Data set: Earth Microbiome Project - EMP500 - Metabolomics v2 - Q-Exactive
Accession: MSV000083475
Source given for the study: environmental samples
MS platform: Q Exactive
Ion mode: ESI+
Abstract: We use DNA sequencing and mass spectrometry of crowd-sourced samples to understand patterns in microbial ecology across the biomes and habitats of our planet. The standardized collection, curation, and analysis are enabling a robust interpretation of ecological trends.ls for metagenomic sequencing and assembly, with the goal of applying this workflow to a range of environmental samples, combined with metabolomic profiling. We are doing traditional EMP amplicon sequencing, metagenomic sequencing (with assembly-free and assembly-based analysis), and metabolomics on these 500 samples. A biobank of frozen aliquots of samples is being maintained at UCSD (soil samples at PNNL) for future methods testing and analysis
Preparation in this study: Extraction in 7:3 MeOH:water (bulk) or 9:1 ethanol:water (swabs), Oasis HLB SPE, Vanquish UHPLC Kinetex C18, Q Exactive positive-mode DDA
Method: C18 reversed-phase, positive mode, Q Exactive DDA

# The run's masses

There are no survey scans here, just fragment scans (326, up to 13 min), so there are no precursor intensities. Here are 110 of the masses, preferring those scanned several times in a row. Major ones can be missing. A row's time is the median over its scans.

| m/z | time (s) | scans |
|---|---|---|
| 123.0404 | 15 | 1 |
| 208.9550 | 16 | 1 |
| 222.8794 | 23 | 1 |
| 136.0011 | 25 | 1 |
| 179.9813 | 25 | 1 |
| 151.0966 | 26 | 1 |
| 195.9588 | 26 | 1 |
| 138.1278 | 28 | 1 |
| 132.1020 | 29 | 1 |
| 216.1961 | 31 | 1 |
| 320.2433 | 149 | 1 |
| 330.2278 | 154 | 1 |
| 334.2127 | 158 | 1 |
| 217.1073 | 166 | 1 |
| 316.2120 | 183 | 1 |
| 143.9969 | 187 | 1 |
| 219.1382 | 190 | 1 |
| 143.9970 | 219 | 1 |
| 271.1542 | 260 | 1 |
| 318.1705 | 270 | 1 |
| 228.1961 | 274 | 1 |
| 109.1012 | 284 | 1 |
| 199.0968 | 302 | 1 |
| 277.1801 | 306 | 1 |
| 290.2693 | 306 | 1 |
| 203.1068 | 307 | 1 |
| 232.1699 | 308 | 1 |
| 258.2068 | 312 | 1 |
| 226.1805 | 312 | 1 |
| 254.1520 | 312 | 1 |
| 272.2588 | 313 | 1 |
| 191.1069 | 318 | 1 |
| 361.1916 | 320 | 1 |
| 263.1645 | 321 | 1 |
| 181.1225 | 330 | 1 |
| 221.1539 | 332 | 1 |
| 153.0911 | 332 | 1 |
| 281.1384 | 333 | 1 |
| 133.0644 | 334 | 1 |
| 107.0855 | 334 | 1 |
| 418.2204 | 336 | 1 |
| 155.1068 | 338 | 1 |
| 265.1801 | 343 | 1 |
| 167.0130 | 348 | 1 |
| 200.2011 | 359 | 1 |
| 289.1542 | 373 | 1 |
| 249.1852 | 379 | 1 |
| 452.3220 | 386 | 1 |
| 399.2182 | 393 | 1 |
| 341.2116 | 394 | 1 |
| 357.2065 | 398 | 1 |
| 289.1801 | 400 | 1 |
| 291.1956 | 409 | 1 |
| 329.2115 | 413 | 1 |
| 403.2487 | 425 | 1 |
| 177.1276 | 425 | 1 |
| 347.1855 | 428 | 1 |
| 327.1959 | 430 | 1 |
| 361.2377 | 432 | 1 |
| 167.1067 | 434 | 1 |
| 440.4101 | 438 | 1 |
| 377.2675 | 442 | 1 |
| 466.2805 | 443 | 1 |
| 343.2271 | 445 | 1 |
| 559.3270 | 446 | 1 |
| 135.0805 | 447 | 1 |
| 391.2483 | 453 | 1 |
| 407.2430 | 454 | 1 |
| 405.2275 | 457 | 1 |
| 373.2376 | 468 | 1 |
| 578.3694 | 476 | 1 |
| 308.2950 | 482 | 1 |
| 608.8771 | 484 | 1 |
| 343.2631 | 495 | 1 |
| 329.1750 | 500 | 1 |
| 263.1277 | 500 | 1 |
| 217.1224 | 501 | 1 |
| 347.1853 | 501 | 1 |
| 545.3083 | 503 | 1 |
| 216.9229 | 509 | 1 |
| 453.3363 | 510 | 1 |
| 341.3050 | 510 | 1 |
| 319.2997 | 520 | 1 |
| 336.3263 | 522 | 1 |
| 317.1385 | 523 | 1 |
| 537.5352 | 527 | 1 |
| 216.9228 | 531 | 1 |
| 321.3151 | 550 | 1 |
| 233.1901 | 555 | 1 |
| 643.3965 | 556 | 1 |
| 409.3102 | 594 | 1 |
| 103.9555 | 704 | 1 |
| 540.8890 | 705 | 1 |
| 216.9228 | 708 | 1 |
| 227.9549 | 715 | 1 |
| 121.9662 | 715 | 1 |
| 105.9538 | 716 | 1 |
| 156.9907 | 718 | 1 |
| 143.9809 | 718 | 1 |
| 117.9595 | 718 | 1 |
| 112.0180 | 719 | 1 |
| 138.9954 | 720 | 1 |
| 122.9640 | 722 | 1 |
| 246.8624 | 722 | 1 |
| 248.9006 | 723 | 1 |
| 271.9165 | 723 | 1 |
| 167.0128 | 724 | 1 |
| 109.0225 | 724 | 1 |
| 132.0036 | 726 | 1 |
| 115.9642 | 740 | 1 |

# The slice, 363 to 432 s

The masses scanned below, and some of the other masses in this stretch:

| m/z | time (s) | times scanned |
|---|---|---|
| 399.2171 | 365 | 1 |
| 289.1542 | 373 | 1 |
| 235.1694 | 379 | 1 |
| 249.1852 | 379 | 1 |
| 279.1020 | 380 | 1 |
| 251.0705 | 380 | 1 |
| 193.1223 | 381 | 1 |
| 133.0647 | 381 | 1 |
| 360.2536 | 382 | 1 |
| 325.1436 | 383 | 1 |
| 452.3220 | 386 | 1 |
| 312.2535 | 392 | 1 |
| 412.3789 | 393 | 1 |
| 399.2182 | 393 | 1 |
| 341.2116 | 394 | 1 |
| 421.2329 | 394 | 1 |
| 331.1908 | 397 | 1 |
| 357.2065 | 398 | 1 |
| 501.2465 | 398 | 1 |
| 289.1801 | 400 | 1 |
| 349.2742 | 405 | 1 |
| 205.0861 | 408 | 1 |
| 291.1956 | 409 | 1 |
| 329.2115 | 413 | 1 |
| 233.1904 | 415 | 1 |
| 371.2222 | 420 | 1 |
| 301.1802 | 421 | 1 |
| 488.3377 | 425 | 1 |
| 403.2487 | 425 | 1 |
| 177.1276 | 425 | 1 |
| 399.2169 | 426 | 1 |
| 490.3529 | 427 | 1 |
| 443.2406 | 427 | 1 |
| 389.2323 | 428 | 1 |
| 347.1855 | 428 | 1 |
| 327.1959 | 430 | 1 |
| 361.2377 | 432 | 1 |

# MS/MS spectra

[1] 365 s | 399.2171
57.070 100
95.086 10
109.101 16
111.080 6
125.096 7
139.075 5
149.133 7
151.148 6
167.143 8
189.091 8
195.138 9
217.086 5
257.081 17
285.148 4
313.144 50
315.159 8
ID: Composition C24H31O5+; not identified further.
Peak assignments: 315.159: C19H23O4+ | 313.144: C19H21O4+ | 285.148: C18H21O3+ | 257.081: C15H13O4+ | 217.086: C13H13O3+ | 195.138: C12H19O2+ | 189.091: C12H13O2+ | 167.143: C11H19O+ | 151.148: C11H19+ | 149.133: C11H17+ | 139.075: C8H11O2+ | 125.096: C8H13O+ | 111.080: C7H11O+ | 109.101: C8H13+ | 95.086: C7H11+ | 57.070: C4H9+

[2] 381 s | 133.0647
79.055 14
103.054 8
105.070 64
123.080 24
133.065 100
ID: Composition C9H9O+; not identified further. Likely class: Benzene and substituted derivatives.
Peak assignments: 133.065: C9H9O+ precursor | 105.070: C8H9+ | 103.054: C8H7+ | 79.055: C6H7+

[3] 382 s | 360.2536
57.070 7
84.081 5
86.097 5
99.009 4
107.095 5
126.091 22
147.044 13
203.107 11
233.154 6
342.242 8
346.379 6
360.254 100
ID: Likely formula C22H33NO3 ([M+H]+, ion C22H34NO3+).
Structure candidates for C22H33NO3 [M+H]+, most likely first: 0.14 CC(C)(C)c1cc(C=CC(=O)ON2CCCCC2)cc(C(C)(C)C)c1O | 0.86 something else
Peak assignments: 360.254: C22H34NO3+ precursor | 342.242: C22H32NO2+ | 233.154: C15H21O2+ | 203.107: C13H15O2+ | 147.044: C9H7O2+ | 126.091: C7H12NO+ | 99.009: C4H3O3+ | 86.097: C5H12N+ | 84.081: C5H10N+ | 57.070: C4H9+

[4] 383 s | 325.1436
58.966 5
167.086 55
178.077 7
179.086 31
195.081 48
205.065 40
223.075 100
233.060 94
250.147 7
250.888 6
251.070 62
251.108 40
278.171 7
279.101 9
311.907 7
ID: Likely formula C20H20O4 ([M+H]+, ion C20H21O4+).
Structure candidates for C20H20O4 [M+H]+, most likely first: 0.34 diethyl (E)-2,3-diphenylbut-2-enedioate, CCOC(=O)C(=C(C(=O)OCC)c1ccccc1)c1ccccc1 | 0.66 something else
Peak assignments: 279.101: C18H15O3+ | 251.070: C16H11O3+ | 223.075: C15H11O2+ | 205.065: C15H9O+ | 195.081: C14H11O+ | 179.086: C14H11+ | 167.086: C13H11+

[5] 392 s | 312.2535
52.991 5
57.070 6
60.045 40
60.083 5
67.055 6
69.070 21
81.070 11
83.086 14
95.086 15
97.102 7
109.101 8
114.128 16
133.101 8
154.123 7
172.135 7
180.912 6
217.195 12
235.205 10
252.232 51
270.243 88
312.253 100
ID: Composition C18H34NO3+; not identified further.
Peak assignments: 312.253: C18H34NO3+ precursor | 270.243: C16H32NO2+ | 252.232: C16H30NO+ | 235.205: C16H27O+ | 217.195: C16H25+ | 154.123: C9H16NO+ | 133.101: C10H13+ | 114.128: C7H16N+ | 109.101: C8H13+ | 97.102: C7H13+ | 95.086: C7H11+ | 83.086: C6H11+ | 81.070: C6H9+ | 69.070: C5H9+ | 67.055: C5H7+ | 60.045: C2H6NO+ | 57.070: C4H9+

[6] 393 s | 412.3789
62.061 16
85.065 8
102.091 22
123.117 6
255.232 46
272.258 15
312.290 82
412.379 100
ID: Likely formula C25H49NO3 ([M+H]+, ion C25H50NO3+). Likely class: Fatty Acyls.
Structure candidates for C25H49NO3 [M+H]+, most likely first: 0.18 CCCCCCCCCCCCCC(=O)OCCN1C(C)(C)CC(O)CC1(C)C (in silico) | 0.82 something else
Peak assignments: 412.379: C25H50NO3+ precursor | 312.290: C19H38NO2+ | 272.258: C16H34NO2+ | 255.232: C16H31O2+ | 123.117: C9H15+ | 102.091: C5H12NO+ | 85.065: C5H9O+ | 62.061: C2H8NO+

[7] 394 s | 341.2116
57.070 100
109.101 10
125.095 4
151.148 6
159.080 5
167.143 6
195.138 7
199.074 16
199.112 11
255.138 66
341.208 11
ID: Composition C22H29O3+; not identified further.
Peak assignments: 341.208: C22H29O3+ precursor | 255.138: C17H19O2+ | 199.112: C14H15O+ | 195.138: C12H19O2+ | 167.143: C11H19O+ | 159.080: C11H11O+ | 151.148: C11H19+ | 125.095: C8H13O+ | 109.101: C8H13+ | 57.070: C4H9+

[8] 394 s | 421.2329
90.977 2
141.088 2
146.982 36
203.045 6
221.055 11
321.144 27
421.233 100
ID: Likely formula C18H39O7P ([M+Na]+, ion C18H39NaO7P+). Likely class: Organic phosphoric acids and derivatives.
Structure candidates for C18H39O7P [M+Na]+, most likely first: 0.17 Tri(butoxyethyl)phosphate, CCCCOCCOP(=O)(OCCOCCCC)OCCOCCCC | 0.83 something else
Peak assignments: 421.233: C18H39NaO7P+ precursor | 321.144: C12H27NaO6P+ | 221.055: C6H15NaO5P+ | 203.045: C6H13NaO4P+ | 146.982: C2H5NaO4P+ | 141.088: C6H14NaO2+

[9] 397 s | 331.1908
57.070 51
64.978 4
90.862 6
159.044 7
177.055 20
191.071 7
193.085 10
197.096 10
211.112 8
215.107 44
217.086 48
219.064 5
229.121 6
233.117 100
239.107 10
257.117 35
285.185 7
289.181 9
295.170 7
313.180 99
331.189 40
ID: Composition C20H27O4+; not identified further.
Peak assignments: 331.189: C20H27O4+ precursor | 313.180: C20H25O3+ | 295.170: C20H23O2+ | 285.185: C19H25O2+ | 257.117: C16H17O3+ | 233.117: C14H17O3+ | 219.064: C12H11O4+ | 217.086: C13H13O3+ | 215.107: C14H15O2+ | 211.112: C15H15O+ | 197.096: C14H13O+ | 193.085: C11H13O3+ | 191.071: C11H11O3+ | 177.055: C10H9O3+ | 159.044: C10H7O2+ | 57.070: C4H9+

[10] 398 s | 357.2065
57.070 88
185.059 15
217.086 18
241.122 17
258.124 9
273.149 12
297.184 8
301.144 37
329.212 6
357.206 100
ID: Composition C22H29O4+; not identified further.
Peak assignments: 357.206: C22H29O4+ precursor | 329.212: C21H29O3+ | 301.144: C18H21O4+ | 297.184: C20H25O2+ | 273.149: C17H21O3+ | 258.124: C16H18O3+• | 241.122: C16H17O2+ | 217.086: C13H13O3+ | 185.059: C12H9O2+ | 57.070: C4H9+

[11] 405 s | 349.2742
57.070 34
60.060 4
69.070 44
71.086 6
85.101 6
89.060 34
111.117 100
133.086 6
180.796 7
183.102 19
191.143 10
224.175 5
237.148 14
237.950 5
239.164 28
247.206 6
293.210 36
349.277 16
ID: Composition C22H37O3+; not identified further.
Peak assignments: 349.277: C22H37O3+ precursor | 293.210: C18H29O3+ | 247.206: C17H27O+ | 239.164: C14H23O3+ | 237.148: C14H21O3+ | 191.143: C13H19O+ | 183.102: C10H15O3+ | 111.117: C8H15+ | 85.101: C6H13+ | 71.086: C5H11+ | 69.070: C5H9+ | 57.070: C4H9+

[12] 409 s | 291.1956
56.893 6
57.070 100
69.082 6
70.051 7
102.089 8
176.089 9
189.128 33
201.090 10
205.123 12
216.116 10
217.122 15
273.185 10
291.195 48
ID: Composition C18H27O3+; not identified further.
Peak assignments: 291.195: C18H27O3+ precursor | 273.185: C18H25O2+ | 217.122: C14H17O2+ | 205.123: C13H17O2+ | 189.128: C13H17O+ | 57.070: C4H9+

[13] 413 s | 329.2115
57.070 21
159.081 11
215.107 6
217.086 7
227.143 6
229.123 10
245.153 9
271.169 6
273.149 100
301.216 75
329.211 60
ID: Composition C21H29O3+; not identified further.
Peak assignments: 329.211: C21H29O3+ precursor | 301.216: C20H29O2+ | 273.149: C17H21O3+ | 271.169: C18H23O2+ | 245.153: C16H21O2+ | 229.123: C15H17O2+ | 227.143: C16H19O+ | 217.086: C13H13O3+ | 215.107: C14H15O2+ | 159.081: C11H11O+ | 57.070: C4H9+

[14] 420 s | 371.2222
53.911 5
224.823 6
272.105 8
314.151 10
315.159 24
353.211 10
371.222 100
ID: Composition C23H31O4+; not identified further.
Peak assignments: 371.222: C23H31O4+ precursor | 353.211: C23H29O3+ | 315.159: C19H23O4+ | 314.151: C19H22O4+• | 272.105: C16H16O4+•

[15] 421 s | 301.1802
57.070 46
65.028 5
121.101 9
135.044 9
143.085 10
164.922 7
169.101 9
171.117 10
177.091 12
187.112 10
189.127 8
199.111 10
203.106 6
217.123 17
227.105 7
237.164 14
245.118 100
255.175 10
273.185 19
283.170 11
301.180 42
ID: Composition C19H25O3+; not identified further.
Peak assignments: 301.180: C19H25O3+ precursor | 283.170: C19H23O2+ | 273.185: C18H25O2+ | 255.175: C18H23O+ | 245.118: C15H17O3+ | 237.164: C18H21+ | 217.123: C14H17O2+ | 203.106: C13H15O2+ | 199.111: C14H15O+ | 189.127: C13H17O+ | 187.112: C13H15O+ | 177.091: C11H13O2+ | 171.117: C13H15+ | 169.101: C13H13+ | 143.085: C11H11+ | 135.044: C8H7O2+ | 121.101: C9H13+ | 57.070: C4H9+

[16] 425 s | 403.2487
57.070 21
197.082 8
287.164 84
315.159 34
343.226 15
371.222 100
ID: Likely formula C24H34O5 ([M+H]+, ion C24H35O5+).
Peak assignments: 371.222: C23H31O4+ | 343.226: C22H31O3+ | 315.159: C19H23O4+ | 287.164: C18H23O3+ | 197.082: C10H13O4+ | 57.070: C4H9+

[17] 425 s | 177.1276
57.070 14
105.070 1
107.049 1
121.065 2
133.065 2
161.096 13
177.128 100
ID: Composition C12H17O+; not identified further.
Peak assignments: 177.128: C12H17O+ precursor | 161.096: C11H13O+ | 133.065: C9H9O+ | 121.065: C8H9O+ | 107.049: C7H7O+ | 105.070: C8H9+ | 57.070: C4H9+

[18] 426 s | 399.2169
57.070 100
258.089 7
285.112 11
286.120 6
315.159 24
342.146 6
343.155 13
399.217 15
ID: Composition C24H31O5+; not identified further.
Peak assignments: 399.217: C24H31O5+ precursor | 343.155: C20H23O5+ | 315.159: C19H23O4+ | 285.112: C17H17O4+ | 57.070: C4H9+

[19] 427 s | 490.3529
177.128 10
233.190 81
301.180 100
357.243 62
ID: Formula only (level 4): ion C29H48NO5+; adduct uncertain.
Peak assignments: 357.243: C23H33O3+ | 301.180: C19H25O3+ | 233.190: C16H25O+ | 177.128: C12H17O+

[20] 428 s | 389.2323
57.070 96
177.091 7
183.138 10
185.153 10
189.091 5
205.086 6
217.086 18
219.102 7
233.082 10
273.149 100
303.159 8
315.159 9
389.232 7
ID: Composition C23H33O5+; not identified further.
Peak assignments: 389.232: C23H33O5+ precursor | 315.159: C19H23O4+ | 303.159: C18H23O4+ | 273.149: C17H21O3+ | 233.082: C13H13O4+ | 219.102: C13H15O3+ | 217.086: C13H13O3+ | 205.086: C12H13O3+ | 189.091: C12H13O2+ | 185.153: C11H21O2+ | 183.138: C11H19O2+ | 177.091: C11H13O2+ | 57.070: C4H9+

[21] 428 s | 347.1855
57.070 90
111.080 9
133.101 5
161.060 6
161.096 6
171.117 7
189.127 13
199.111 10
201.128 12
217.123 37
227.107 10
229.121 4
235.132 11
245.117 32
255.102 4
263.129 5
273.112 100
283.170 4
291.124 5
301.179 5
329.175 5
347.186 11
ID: Composition C20H27O5+; not identified further.
Peak assignments: 347.186: C20H27O5+ precursor | 329.175: C20H25O4+ | 291.124: C16H19O5+ | 283.170: C19H23O2+ | 273.112: C16H17O4+ | 263.129: C15H19O4+ | 245.117: C15H17O3+ | 235.132: C14H19O3+ | 227.107: C15H15O2+ | 217.123: C14H17O2+ | 201.128: C14H17O+ | 199.111: C14H15O+ | 189.127: C13H17O+ | 171.117: C13H15+ | 161.096: C11H13O+ | 161.060: C10H9O2+ | 133.101: C10H13+ | 111.080: C7H11O+ | 57.070: C4H9+

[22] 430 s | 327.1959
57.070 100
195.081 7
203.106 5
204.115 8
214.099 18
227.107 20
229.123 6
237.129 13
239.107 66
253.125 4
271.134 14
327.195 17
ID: Composition C21H27O3+; not identified further.
Peak assignments: 327.195: C21H27O3+ precursor | 271.134: C17H19O3+ | 239.107: C16H15O2+ | 229.123: C15H17O2+ | 227.107: C15H15O2+ | 214.099: C14H14O2+• | 203.106: C13H15O2+ | 195.081: C14H11O+ | 57.070: C4H9+

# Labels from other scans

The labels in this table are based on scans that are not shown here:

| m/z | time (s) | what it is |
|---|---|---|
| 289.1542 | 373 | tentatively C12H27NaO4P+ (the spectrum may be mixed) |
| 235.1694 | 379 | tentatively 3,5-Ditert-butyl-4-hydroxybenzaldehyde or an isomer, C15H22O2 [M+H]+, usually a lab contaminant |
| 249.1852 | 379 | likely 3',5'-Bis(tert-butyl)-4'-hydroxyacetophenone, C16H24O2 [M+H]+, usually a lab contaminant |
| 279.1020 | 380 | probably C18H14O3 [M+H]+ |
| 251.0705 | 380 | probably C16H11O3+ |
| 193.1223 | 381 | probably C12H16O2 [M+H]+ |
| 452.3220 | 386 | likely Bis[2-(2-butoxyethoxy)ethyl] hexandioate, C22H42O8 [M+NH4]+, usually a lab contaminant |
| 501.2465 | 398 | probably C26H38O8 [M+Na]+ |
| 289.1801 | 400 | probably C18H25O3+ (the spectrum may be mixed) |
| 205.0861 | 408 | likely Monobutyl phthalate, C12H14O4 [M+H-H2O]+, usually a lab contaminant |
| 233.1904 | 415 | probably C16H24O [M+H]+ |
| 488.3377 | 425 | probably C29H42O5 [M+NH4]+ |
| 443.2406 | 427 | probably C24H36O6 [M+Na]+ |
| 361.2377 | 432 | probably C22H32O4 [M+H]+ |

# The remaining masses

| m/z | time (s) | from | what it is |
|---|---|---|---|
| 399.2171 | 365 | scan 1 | C24H31O5+ |
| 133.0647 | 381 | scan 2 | C9H9O+ |
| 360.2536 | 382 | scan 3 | probably C22H33NO3 [M+H]+ |
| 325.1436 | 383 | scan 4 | probably C20H20O4 [M+H]+ |
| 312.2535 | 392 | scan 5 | C18H34NO3+ |
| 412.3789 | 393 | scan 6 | probably C25H49NO3 [M+H]+ |
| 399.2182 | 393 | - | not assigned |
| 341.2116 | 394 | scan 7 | C22H29O3+ |
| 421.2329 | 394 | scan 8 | probably C18H39O7P [M+Na]+ |
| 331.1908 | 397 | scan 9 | C20H27O4+ |
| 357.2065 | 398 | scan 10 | C22H29O4+ |
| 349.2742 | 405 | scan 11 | C22H37O3+ |
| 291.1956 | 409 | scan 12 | C18H27O3+ |
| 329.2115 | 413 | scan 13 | C21H29O3+ |
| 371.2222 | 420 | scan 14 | C23H31O4+ |
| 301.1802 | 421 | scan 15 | C19H25O3+ |
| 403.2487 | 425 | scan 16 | probably C24H34O5 [M+H]+ |
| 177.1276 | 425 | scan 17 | C12H17O+ |
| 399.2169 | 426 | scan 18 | C24H31O5+ |
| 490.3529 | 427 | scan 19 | C29H48NO5+ |
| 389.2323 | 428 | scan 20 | C23H33O5+ |
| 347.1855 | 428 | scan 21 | C20H27O5+ |
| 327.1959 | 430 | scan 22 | C21H27O3+ |